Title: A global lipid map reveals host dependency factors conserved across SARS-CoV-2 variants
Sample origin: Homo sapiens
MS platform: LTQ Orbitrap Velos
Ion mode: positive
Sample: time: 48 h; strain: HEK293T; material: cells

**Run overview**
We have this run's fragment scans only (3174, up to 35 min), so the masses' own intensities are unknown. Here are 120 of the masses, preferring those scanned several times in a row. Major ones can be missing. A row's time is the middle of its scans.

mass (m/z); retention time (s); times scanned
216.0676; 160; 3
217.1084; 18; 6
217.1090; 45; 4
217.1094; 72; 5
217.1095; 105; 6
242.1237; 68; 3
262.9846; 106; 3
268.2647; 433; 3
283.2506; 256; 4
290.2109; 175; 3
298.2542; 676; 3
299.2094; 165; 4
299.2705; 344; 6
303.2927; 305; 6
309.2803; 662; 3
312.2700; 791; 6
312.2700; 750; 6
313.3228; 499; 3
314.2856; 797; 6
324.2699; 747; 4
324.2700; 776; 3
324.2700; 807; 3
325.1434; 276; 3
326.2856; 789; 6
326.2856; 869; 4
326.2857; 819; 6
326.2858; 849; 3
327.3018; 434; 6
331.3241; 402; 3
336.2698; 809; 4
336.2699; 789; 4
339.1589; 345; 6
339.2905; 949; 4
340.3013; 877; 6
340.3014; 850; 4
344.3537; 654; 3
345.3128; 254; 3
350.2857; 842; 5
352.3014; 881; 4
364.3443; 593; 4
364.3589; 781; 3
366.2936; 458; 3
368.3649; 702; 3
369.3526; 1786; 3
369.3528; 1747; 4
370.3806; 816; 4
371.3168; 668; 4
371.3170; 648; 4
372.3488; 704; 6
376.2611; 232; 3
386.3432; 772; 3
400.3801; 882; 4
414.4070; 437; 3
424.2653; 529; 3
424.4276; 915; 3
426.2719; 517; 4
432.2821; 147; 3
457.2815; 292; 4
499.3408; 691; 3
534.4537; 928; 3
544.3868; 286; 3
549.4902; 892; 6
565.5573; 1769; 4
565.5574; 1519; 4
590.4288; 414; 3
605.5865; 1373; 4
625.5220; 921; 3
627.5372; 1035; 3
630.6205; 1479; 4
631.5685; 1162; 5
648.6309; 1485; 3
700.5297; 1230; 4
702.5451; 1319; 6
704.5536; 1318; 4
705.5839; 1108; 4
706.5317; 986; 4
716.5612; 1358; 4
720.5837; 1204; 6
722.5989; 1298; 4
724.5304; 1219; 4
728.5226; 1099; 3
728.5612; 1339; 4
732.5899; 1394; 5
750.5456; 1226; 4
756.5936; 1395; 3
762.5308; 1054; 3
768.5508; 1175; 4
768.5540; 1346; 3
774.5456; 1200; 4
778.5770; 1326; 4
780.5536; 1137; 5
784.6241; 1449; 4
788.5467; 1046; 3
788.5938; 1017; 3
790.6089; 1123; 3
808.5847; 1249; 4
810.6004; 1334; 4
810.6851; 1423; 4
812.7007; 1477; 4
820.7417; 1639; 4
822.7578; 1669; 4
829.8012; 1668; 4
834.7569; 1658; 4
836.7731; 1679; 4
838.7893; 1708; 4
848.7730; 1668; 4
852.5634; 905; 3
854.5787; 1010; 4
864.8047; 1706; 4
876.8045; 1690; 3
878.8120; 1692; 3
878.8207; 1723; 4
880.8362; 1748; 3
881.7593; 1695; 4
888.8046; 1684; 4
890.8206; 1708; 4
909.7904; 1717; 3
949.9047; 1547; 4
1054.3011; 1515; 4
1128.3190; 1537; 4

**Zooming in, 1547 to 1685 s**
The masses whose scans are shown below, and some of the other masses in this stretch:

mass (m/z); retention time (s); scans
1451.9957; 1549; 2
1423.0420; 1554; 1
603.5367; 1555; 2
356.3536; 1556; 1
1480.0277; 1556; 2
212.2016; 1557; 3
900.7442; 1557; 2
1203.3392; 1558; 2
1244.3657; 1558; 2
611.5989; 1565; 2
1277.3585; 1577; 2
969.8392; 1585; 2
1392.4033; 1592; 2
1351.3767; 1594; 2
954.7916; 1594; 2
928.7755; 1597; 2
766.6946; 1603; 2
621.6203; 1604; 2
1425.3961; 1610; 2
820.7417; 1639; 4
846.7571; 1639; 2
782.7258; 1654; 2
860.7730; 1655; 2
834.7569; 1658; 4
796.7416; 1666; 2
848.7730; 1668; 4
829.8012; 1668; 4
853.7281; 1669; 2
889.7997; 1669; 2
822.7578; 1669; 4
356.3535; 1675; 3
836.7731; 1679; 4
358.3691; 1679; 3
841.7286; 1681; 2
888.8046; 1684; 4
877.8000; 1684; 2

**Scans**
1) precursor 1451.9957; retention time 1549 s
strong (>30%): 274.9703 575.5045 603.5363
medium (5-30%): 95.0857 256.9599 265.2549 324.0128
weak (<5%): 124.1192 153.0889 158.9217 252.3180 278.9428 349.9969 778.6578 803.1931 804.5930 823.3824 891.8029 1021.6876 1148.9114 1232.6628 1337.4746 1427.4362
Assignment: C79H146NaO17P2+; most likely C79H146O17P2 as [M+Na]+. No structure assigned.
Assigned peaks:
95.0857 = C7H11+
153.0889 = C7H14NaO2+
256.9599 = C3H8NaO8P2+
274.9703 = C3H10NaO9P2+

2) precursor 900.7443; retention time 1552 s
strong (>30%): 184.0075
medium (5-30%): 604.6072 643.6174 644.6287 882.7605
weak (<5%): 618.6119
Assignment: Tentative composition C52H103NO8P+.
Assigned peaks:
604.6072 = C40H78NO2+
643.6174 = C40H84O3P+

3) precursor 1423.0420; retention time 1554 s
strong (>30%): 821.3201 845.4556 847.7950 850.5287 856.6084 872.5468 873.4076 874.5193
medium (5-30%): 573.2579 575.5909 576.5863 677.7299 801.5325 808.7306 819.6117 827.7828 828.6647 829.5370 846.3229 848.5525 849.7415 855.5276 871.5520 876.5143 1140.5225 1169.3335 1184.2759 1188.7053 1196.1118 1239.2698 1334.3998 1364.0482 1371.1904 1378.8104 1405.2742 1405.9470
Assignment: Tentative composition C77H150NO17P2+. Some main peaks are unassigned, so the spectrum may be mixed.

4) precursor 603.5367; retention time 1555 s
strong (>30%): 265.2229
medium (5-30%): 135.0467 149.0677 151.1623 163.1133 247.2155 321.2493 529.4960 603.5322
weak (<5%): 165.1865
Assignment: Tentative composition C39H71O4+. This scan alone may not settle the call. Some main peaks are unassigned, so the spectrum may be mixed.

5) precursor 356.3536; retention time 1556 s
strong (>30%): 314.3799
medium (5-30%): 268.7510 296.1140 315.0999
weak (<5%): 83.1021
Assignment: Composition C22H46NO2+; not identified further. Some main peaks are unassigned, so the spectrum may be mixed.

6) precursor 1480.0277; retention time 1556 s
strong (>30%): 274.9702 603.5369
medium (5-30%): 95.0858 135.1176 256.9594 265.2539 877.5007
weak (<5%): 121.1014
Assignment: C81H150NaO17P2+; most likely C81H150O17P2 as [M+Na]+. No structure assigned. Class: Glycerophospholipids.
Assigned peaks:
95.0858 = C7H11+
121.1014 = C9H13+
135.1176 = C10H15+
256.9594 = C3H8NaO8P2+
265.2539 = C18H33O+
274.9702 = C3H10NaO9P2+

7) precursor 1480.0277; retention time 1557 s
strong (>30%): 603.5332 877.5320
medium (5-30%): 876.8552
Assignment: Tentative composition C81H150NaO17P2+. This scan alone may not settle the call. Some main peaks are unassigned, so the spectrum may be mixed.

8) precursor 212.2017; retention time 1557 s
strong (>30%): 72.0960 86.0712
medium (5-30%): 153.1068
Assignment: Tentative composition C13H26NO+.

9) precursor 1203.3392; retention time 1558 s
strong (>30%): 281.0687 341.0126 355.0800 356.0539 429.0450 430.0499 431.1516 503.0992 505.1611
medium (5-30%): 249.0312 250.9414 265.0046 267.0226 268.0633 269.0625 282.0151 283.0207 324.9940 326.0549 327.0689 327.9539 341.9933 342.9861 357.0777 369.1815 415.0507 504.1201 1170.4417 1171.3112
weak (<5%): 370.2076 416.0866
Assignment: Reads as siloxane background ion. This scan alone may not settle the call.

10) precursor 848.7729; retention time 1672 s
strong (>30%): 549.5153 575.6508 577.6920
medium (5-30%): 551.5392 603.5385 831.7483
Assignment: Tentative composition C53H102NO6+.
Assigned peaks:
575.6508 = C41H83+
603.5385 = C39H71O4+
831.7483 = C53H99O6+ (NH3 lost)

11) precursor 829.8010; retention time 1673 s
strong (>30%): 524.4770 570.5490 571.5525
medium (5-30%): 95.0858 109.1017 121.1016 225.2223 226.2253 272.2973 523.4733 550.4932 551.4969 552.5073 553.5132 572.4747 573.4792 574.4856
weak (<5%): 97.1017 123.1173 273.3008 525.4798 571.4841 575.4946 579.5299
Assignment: Fragments with one fitting formula: 121.1016 C9H13+, 109.1017 C8H13+, 95.0858 C7H11+.

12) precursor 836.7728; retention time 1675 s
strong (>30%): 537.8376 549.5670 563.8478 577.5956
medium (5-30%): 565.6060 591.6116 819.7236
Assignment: Tentative composition C52H102NO6+. Some main peaks are unassigned, so the spectrum may be mixed.

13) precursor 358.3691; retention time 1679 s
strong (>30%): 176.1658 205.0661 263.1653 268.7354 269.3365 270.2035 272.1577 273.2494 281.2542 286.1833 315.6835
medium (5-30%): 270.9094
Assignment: Composition C22H48NO2+; not identified further. Some main peaks are unassigned, so the spectrum may be mixed.

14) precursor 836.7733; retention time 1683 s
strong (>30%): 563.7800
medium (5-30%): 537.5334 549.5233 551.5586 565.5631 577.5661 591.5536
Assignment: Tentative composition C52H102NO6+. This scan alone may not settle the call. Some main peaks are unassigned, so the spectrum may be mixed.

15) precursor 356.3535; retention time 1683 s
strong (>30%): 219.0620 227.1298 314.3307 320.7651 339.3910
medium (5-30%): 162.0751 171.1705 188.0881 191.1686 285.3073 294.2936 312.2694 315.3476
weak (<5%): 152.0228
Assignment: Composition C22H46NO2+; not identified further. Some main peaks are unassigned, so the spectrum may be mixed.

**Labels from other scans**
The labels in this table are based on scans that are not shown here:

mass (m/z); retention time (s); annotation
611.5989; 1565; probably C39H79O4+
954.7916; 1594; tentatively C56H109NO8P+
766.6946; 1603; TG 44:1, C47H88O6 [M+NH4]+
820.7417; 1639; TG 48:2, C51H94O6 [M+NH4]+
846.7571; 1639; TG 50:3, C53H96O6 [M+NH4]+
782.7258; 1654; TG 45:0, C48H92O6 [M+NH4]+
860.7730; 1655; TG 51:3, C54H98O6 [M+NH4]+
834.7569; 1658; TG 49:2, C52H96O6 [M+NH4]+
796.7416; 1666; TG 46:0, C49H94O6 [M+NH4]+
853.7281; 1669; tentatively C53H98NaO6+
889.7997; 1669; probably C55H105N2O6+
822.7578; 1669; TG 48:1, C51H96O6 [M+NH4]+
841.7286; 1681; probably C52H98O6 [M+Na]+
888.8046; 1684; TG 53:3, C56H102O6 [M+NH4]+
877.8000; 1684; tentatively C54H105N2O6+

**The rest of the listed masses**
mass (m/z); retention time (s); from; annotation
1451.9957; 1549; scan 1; probably C79H146O17P2 [M+Na]+
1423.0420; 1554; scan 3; tentatively C77H150NO17P2+ (the spectrum may be mixed)
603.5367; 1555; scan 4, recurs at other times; tentatively C39H71O4+ (the spectrum may be mixed) (perhaps background, or a peak's tail)
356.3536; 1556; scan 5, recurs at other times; probably C22H46NO2+ (the spectrum may be mixed) (perhaps background, or a peak's tail)
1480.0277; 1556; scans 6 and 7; probably C81H150O17P2 [M+Na]+
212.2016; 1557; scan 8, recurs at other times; tentatively C13H26NO+ (perhaps background, or a peak's tail)
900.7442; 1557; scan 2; tentatively C52H103NO8P+
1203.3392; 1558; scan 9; probably a siloxane background ion
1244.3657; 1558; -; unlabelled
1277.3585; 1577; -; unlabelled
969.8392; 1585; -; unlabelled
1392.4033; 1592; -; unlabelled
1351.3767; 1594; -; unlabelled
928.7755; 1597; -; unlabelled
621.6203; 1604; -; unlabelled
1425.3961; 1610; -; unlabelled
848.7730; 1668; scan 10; tentatively C53H102NO6+
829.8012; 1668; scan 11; unlabelled
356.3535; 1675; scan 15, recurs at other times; probably C22H46NO2+ (the spectrum may be mixed) (perhaps background, or a peak's tail)
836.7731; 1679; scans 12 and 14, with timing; probably [M+NH4]+ of the molecule that gives 841.7286 (C52H98O6)
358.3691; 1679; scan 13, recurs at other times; probably C22H48NO2+ (the spectrum may be mixed) (perhaps background, or a peak's tail)

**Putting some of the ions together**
- At 1681 s, 2 masses probably come from one molecule, C52H98O6: 841.7286 [M+Na]+ and 836.7731 [M+NH4]+.